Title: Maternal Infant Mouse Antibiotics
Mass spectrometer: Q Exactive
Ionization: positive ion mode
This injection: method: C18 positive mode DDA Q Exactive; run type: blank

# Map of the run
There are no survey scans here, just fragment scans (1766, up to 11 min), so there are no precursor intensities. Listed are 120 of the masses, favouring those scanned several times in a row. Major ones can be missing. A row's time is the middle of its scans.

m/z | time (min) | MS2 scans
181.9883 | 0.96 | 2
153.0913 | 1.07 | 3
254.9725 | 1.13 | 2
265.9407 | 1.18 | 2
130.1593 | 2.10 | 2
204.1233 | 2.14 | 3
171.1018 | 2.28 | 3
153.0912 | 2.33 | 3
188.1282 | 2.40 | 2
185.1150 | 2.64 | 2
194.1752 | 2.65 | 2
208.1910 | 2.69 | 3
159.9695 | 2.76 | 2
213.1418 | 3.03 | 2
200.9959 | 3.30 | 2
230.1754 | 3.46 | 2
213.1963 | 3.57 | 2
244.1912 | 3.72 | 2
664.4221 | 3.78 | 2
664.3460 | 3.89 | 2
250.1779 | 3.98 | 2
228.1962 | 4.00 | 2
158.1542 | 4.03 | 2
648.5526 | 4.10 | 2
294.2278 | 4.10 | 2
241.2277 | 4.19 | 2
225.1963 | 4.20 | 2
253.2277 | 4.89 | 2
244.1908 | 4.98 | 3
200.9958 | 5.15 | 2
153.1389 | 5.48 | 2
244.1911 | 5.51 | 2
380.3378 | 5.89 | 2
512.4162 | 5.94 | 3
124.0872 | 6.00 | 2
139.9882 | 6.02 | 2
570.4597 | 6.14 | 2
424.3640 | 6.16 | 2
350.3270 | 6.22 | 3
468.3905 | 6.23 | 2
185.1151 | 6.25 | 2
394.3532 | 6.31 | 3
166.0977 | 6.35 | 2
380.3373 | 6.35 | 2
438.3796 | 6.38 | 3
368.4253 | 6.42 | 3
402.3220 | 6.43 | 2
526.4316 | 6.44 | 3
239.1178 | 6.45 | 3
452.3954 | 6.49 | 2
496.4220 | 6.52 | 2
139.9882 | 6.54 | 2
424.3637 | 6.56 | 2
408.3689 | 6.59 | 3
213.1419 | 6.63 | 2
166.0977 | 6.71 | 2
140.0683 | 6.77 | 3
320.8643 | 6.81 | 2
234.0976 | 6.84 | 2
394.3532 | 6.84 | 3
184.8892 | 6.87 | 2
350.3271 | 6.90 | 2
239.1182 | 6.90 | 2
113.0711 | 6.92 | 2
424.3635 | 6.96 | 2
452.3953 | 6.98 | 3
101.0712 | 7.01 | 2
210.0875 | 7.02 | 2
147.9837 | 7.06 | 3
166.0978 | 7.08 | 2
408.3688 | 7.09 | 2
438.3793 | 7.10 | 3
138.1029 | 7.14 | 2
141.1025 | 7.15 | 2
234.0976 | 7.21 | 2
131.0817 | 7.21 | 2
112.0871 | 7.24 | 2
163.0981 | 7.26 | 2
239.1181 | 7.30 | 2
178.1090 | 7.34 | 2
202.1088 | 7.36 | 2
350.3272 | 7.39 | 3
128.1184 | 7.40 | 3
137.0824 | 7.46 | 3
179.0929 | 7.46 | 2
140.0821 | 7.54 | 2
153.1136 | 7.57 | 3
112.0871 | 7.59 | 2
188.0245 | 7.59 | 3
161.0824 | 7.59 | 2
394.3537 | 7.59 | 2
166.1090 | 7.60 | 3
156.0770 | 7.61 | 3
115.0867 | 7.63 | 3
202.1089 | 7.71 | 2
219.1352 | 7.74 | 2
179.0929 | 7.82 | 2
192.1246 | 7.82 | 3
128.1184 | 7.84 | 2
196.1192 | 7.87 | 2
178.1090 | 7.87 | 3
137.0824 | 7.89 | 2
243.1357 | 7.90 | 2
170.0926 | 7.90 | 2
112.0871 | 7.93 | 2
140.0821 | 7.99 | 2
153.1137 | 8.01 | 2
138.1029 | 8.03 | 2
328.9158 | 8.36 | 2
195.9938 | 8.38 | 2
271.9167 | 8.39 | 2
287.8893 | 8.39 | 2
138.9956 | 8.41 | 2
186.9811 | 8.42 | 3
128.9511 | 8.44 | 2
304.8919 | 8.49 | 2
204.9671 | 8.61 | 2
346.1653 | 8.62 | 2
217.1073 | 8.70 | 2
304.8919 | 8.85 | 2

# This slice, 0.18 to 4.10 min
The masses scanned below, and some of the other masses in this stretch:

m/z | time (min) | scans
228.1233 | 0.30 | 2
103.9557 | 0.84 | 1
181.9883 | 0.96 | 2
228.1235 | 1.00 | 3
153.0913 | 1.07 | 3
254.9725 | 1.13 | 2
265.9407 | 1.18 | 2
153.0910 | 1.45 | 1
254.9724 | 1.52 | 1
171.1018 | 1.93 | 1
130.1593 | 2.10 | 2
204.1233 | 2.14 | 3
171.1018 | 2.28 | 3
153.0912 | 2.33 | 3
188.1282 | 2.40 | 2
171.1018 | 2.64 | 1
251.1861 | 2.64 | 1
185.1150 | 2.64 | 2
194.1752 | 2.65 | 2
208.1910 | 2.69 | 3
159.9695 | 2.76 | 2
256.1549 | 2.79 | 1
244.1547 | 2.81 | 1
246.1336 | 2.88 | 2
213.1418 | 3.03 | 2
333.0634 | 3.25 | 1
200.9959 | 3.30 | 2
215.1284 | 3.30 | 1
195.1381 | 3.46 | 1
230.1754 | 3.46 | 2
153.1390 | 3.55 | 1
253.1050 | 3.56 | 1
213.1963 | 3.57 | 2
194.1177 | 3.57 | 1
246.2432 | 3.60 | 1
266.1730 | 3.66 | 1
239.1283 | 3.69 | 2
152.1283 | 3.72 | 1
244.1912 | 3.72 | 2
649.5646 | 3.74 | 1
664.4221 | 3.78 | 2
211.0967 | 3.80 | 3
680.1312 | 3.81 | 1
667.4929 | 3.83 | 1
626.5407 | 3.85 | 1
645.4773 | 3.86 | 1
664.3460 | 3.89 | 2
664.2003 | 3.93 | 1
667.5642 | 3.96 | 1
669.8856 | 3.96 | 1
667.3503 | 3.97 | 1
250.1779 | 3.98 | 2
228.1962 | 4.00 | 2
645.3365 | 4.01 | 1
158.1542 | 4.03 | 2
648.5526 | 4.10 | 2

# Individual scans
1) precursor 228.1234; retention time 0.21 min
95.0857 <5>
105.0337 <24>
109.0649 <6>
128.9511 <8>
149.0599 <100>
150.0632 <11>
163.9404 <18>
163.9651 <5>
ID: Likely formula C11H14O4 ([M+NH4]+, ion C11H18NO4+). Confidence 0.94. Class: Benzene and substituted derivatives.
Peak formulas, by exact mass: 95.0857 C7H11+; 105.0337 C7H5O+; 109.0649 C7H9O+; 149.0599 C9H9O2+
Chance of each structure for C11H14O4 [M+NH4]+: 0.61 2-(2-Hydroxyethoxy)ethyl benzoate, O=C(OCCOCCO)c1ccccc1; 0.39 something else

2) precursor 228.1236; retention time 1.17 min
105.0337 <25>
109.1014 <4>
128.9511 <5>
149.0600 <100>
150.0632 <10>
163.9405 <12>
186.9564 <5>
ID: Likely formula C11H14O4 ([M+NH4]+, ion C11H18NO4+). Confidence 0.95. Class: Benzene and substituted derivatives.
Peak formulas, by exact mass: 105.0337 C7H5O+; 109.1014 C8H13+; 149.0600 C9H9O2+
Chance of each structure for C11H14O4 [M+NH4]+: 0.61 2-(2-Hydroxyethoxy)ethyl benzoate, O=C(OCCOCCO)c1ccccc1; 0.39 something else

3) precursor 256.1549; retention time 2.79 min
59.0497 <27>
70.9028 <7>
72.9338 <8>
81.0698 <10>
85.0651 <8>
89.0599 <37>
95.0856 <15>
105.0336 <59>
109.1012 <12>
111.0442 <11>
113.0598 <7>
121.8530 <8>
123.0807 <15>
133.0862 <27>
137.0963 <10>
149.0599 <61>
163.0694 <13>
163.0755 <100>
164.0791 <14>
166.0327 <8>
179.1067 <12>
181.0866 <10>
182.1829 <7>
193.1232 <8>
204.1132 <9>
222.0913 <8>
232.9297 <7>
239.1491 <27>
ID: Likely formula C13H18O4 ([M+NH4]+, ion C13H22NO4+). Confidence 0.92. Class: Benzene and substituted derivatives.
Peak formulas, by exact mass: 59.0497 C3H7O+; 81.0698 C6H9+; 85.0651 C5H9O+; 89.0599 C4H9O2+; 95.0856 C7H11+; 105.0336 C7H5O+; 109.1012 C8H13+; 111.0442 C6H7O2+; 113.0598 C6H9O2+; 123.0807 C8H11O+; 133.0862 C6H13O3+; 137.0963 C9H13O+; 163.0755 C10H11O2+; 179.1067 C11H15O2+ (C2H7NO2 lost); 181.0866 C10H13O3+ (C3H9NO lost); 193.1232 C12H17O2+ (CH5NO2 lost)

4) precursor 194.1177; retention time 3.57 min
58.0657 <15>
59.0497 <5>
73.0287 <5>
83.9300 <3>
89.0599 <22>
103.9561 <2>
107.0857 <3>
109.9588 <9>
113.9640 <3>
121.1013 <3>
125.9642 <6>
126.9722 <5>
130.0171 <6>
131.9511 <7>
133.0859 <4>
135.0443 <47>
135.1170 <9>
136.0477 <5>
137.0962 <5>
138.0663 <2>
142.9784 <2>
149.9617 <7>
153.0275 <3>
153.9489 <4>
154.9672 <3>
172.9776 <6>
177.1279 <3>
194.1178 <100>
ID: Ion formula C11H16NO2+; adduct and structure open. Confidence 0.99.
Peak formulas, by exact mass: 58.0657 C3H8N+; 59.0497 C3H7O+; 73.0287 C3H5O2+; 107.0857 C8H11+ (C3H5NO2 lost); 121.1013 C9H13+ (C2H3NO2 lost); 135.0443 C8H7O2+ (C3H9N lost); 135.1170 C10H15+ (CHNO2 lost); 137.0962 C9H13O+ (C2H3NO lost); 194.1178 C11H16NO2+ precursor
Chance of each structure: 0.22 (3-carboxyphenyl)methyl-trimethylazanium, C[N+](C)(C)Cc1cccc(C(=O)O)c1 as [M]+; 0.17 (4-carboxyphenyl)methyl-trimethylazanium, C[N+](C)(C)Cc1ccc(C(=O)O)cc1 as [M]+; 0.11 1,3-Benzodioxolylbutanamine, CCC(N)Cc1ccc2c(c1)OCO2 as [M+H]+; 0.03 C[N+](C)(C)CC(=O)c1ccc(O)cc1 as [M]+ (in silico); 0.47 something else

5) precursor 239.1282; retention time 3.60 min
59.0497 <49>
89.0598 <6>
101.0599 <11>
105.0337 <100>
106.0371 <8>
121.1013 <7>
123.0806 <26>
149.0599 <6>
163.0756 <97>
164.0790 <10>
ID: Likely formula C13H18O4 ([M+H]+, ion C13H19O4+). Confidence 0.95.
Peak formulas, by exact mass: 59.0497 C3H7O+; 89.0598 C4H9O2+; 101.0599 C5H9O2+; 105.0337 C7H5O+; 121.1013 C9H13+; 123.0806 C8H11O+; 149.0599 C9H9O2+ (C4H10O2 lost); 163.0756 C10H11O2+ (C3H8O2 lost)
Chance of each structure for C13H18O4 [M+H]+: 0.14 2-[2-(2-methoxyethoxy)ethoxy]-1-phenylethanone, COCCOCCOCC(=O)c1ccccc1; 0.09 1-(2-hydroxypropoxy)propan-2-yl benzoate, CC(O)COCC(C)OC(=O)c1ccccc1; 0.77 something else

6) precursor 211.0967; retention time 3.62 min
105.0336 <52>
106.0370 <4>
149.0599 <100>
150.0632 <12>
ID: Likely formula C11H14O4 ([M+H]+, ion C11H15O4+). Confidence 1.00.
Peak formulas, by exact mass: 105.0336 C7H5O+; 149.0599 C9H9O2+ (C2H6O2 lost)
Chance of each structure for C11H14O4 [M+H]+: 0.57 2-(2-Hydroxyethoxy)ethyl benzoate, O=C(OCCOCCO)c1ccccc1; 0.43 something else

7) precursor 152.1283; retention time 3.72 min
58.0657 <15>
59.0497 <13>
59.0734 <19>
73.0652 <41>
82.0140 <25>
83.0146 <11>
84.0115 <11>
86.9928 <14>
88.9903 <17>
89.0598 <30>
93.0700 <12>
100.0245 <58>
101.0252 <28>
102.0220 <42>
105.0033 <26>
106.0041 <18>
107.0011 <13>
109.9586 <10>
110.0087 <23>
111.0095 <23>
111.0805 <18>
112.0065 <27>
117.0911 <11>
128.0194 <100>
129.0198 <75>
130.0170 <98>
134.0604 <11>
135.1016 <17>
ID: Likely formula C6H14O3 ([M+NH4]+, ion C6H18NO3+). Some main peaks are unassigned, so the spectrum may be mixed.

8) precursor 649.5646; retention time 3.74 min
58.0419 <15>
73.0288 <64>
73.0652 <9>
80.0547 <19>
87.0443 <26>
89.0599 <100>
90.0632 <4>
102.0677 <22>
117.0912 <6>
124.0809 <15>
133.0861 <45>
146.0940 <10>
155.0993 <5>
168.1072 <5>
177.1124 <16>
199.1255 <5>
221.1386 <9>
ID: Fragments with one fitting formula: 89.0599 C4H9O2+, 87.0443 C4H7O2+, 73.0288 C3H5O2+. Formula candidates: C37H77O8+ 0.09.

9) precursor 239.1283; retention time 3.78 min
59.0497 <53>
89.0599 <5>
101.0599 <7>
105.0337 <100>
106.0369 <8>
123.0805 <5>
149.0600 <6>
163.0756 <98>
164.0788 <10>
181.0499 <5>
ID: Likely formula C13H18O4 ([M+H]+, ion C13H19O4+). Confidence 0.96.
Peak formulas, by exact mass: 59.0497 C3H7O+; 89.0599 C4H9O2+; 101.0599 C5H9O2+; 105.0337 C7H5O+; 123.0805 C8H11O+; 149.0600 C9H9O2+ (C4H10O2 lost); 163.0756 C10H11O2+ (C3H8O2 lost); 181.0499 C9H9O4+ (C4H10 lost)
Chance of each structure for C13H18O4 [M+H]+: 0.14 2-[2-(2-methoxyethoxy)ethoxy]-1-phenylethanone, COCCOCCOCC(=O)c1ccccc1; 0.09 1-(2-hydroxypropoxy)propan-2-yl benzoate, CC(O)COCC(C)OC(=O)c1ccccc1; 0.77 something else

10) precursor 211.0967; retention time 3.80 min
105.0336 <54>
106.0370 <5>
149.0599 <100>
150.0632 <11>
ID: Likely formula C11H14O4 ([M+H]+, ion C11H15O4+). Confidence 0.99. Class: Benzene and substituted derivatives.
Peak formulas, by exact mass: 105.0336 C7H5O+; 149.0599 C9H9O2+ (C2H6O2 lost)
Chance of each structure for C11H14O4 [M+H]+: 0.57 2-(2-Hydroxyethoxy)ethyl benzoate, O=C(OCCOCCO)c1ccccc1; 0.43 something else

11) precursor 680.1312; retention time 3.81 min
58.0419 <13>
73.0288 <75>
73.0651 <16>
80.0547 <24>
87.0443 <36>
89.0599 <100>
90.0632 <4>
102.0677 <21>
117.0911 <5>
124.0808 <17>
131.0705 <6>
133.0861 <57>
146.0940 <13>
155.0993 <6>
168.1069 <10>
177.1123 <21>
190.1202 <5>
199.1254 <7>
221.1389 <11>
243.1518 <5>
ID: Fragments with one fitting formula: 89.0599 C4H9O2+, 87.0443 C4H7O2+, 73.0288 C3H5O2+.

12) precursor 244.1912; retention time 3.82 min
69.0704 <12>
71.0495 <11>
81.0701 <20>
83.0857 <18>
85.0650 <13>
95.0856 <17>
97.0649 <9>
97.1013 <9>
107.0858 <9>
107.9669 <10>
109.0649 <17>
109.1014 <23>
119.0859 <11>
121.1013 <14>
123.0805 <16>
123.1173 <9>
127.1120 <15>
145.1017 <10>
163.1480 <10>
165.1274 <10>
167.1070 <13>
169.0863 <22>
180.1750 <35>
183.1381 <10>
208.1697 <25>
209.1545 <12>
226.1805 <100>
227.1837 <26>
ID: Likely formula C13H25NO3 ([M+H]+, ion C13H26NO3+). Confidence 0.92.
Peak formulas, by exact mass: 69.0704 C5H9+; 71.0495 C4H7O+; 81.0701 C6H9+; 83.0857 C6H11+; 85.0650 C5H9O+; 95.0856 C7H11+; 97.0649 C6H9O+; 97.1013 C7H13+; 107.0858 C8H11+; 109.0649 C7H9O+; 109.1014 C8H13+; 119.0859 C9H11+; 121.1013 C9H13+; 123.0805 C8H11O+; 123.1173 C9H15+; 127.1120 C8H15O+; 145.1017 C11H13+; 163.1480 C12H19+; 165.1274 C11H17O+; 167.1070 C10H15O2+; 180.1750 C12H22N+ (CH2O2 + H2O lost); 183.1381 C11H19O2+ (C2H7NO lost); 208.1697 C13H22NO+ (2 H2O lost); 209.1545 C13H21O2+ (H2O + NH3 lost); 226.1805 C13H24NO2+ (H2O lost)

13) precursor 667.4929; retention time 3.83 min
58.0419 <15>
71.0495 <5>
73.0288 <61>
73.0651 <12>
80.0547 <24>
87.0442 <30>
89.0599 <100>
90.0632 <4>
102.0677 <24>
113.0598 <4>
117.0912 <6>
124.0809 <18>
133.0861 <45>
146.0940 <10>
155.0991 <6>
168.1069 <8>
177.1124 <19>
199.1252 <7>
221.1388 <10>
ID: Fragments with one fitting formula: 89.0599 C4H9O2+, 87.0442 C4H7O2+, 73.0288 C3H5O2+. Formula candidates: C35H72O9P+ 0.21.

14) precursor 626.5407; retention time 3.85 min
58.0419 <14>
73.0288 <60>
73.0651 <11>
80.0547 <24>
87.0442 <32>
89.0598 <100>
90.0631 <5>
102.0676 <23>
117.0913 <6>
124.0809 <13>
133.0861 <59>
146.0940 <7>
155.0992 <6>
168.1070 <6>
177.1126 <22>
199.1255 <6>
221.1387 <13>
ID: Fragments with one fitting formula: 89.0598 C4H9O2+, 87.0442 C4H7O2+, 73.0288 C3H5O2+.

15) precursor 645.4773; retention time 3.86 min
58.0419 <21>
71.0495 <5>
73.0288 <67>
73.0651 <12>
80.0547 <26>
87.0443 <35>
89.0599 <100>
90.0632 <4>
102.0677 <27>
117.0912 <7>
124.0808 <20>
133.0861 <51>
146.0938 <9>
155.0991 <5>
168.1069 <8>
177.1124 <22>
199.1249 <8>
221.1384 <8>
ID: Fragments with one fitting formula: 89.0599 C4H9O2+, 87.0443 C4H7O2+, 73.0288 C3H5O2+.

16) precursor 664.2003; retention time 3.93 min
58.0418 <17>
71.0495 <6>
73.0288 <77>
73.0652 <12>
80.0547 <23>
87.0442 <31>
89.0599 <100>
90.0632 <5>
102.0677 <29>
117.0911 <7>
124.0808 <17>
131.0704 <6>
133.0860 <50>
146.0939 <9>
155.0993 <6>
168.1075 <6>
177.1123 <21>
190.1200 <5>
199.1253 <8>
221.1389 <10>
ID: Fragments with one fitting formula: 89.0599 C4H9O2+, 87.0442 C4H7O2+, 73.0288 C3H5O2+.

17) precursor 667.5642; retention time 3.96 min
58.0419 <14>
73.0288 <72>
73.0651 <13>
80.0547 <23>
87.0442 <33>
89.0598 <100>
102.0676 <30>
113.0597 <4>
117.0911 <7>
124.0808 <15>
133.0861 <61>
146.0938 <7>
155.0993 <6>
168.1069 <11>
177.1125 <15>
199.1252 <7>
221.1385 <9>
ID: Fragments with one fitting formula: 89.0598 C4H9O2+, 87.0442 C4H7O2+, 73.0288 C3H5O2+.

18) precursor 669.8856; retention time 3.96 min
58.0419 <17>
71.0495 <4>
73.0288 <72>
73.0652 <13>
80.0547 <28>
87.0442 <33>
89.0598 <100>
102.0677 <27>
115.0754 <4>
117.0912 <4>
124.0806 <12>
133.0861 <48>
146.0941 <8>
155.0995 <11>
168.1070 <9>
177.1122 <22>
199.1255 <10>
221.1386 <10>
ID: Fragments with one fitting formula: 89.0598 C4H9O2+, 87.0442 C4H7O2+, 73.0288 C3H5O2+.

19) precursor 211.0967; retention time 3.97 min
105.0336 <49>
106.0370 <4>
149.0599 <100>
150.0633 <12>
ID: Likely formula C11H14O4 ([M+H]+, ion C11H15O4+). Confidence 0.98. Class: Benzene and substituted derivatives.
Peak formulas, by exact mass: 105.0336 C7H5O+; 149.0599 C9H9O2+ (C2H6O2 lost)
Chance of each structure for C11H14O4 [M+H]+: 0.56 2-(2-Hydroxyethoxy)ethyl benzoate, O=C(OCCOCCO)c1ccccc1; 0.44 something else

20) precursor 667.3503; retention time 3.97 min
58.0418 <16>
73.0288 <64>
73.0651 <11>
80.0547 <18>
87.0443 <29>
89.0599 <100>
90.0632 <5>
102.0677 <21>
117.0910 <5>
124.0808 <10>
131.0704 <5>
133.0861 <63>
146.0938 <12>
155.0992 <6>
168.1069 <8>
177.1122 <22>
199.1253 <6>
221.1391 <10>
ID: Fragments with one fitting formula: 89.0599 C4H9O2+, 87.0443 C4H7O2+, 73.0288 C3H5O2+.

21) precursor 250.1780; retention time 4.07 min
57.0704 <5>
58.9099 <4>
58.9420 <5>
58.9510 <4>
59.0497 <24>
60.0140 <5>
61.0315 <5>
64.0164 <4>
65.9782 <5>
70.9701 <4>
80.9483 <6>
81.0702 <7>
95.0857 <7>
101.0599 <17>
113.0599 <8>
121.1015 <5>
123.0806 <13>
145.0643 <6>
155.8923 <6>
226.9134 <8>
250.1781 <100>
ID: Ion formula C13H25NNaO2+; adduct and structure open. Another ion of the same compound would help confirm this. Confidence 0.96.
Peak formulas, by exact mass: 57.0704 C4H9+; 59.0497 C3H7O+; 64.0164 C2H3NNa+; 81.0702 C6H9+; 95.0857 C7H11+; 101.0599 C5H9O2+; 113.0599 C6H9O2+; 121.1015 C9H13+; 123.0806 C8H11O+; 250.1781 C13H25NNaO2+ precursor

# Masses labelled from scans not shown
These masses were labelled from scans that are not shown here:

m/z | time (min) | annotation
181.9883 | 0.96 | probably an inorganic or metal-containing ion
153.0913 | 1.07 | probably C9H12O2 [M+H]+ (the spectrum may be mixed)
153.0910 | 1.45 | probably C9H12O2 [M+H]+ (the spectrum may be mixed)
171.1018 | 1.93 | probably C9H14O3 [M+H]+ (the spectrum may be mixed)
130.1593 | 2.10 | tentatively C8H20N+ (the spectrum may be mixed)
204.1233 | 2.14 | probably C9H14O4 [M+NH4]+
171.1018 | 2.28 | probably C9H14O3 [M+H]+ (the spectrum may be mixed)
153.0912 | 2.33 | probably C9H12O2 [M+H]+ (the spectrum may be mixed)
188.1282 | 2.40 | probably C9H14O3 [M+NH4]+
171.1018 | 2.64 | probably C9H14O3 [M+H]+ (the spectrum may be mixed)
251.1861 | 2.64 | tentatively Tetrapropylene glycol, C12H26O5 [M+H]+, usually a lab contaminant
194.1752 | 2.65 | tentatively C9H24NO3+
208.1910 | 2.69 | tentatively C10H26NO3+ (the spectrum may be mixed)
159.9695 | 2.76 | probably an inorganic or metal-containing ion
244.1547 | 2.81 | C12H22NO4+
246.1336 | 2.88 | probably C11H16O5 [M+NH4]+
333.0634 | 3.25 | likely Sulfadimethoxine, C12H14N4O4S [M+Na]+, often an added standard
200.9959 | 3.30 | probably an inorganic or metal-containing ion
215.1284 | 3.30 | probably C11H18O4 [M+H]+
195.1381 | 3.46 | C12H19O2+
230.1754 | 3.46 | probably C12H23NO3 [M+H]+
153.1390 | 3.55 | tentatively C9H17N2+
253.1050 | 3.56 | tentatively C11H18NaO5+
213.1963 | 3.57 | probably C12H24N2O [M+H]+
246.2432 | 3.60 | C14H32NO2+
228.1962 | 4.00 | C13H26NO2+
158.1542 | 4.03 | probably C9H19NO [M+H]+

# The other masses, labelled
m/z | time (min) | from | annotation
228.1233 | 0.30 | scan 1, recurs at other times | probably C11H14O4 [M+NH4]+ (perhaps background, or a peak's tail)
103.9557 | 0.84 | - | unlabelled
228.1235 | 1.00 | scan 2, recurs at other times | probably C11H14O4 [M+NH4]+ (perhaps background, or a peak's tail)
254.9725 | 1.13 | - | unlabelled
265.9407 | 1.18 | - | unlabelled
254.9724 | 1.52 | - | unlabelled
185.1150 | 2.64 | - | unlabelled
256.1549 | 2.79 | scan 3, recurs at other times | probably C13H18O4 [M+NH4]+ (perhaps background, or a peak's tail)
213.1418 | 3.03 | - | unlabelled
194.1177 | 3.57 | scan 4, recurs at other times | C11H16NO2+ (perhaps background, or a peak's tail)
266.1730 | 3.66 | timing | probably [M+Na]+ of the molecule that gives 244.1912 (C13H25NO3)
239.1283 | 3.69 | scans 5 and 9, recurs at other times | probably C13H18O4 [M+H]+ (perhaps background, or a peak's tail)
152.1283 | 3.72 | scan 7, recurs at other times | probably C6H14O3 [M+NH4]+ (the spectrum may be mixed) (perhaps background, or a peak's tail)
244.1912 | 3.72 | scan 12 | probably C13H25NO3 [M+H]+
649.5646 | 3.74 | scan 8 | unlabelled
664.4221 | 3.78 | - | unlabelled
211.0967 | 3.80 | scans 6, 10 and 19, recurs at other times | probably C11H14O4 [M+H]+ (perhaps background, or a peak's tail)
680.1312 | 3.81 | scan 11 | unlabelled
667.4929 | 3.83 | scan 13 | unlabelled
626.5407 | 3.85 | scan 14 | unlabelled
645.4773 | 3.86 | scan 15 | unlabelled
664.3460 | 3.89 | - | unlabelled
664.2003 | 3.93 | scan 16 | unlabelled
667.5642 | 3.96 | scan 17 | unlabelled
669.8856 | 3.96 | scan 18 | unlabelled
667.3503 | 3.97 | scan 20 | unlabelled
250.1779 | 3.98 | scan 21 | probably C13H25NNaO2+
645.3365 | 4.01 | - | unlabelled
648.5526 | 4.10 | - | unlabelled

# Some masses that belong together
- At 3.72 min, 2 masses probably come from one molecule, C13H25NO3: 244.1912 [M+H]+ and 266.1730 [M+Na]+.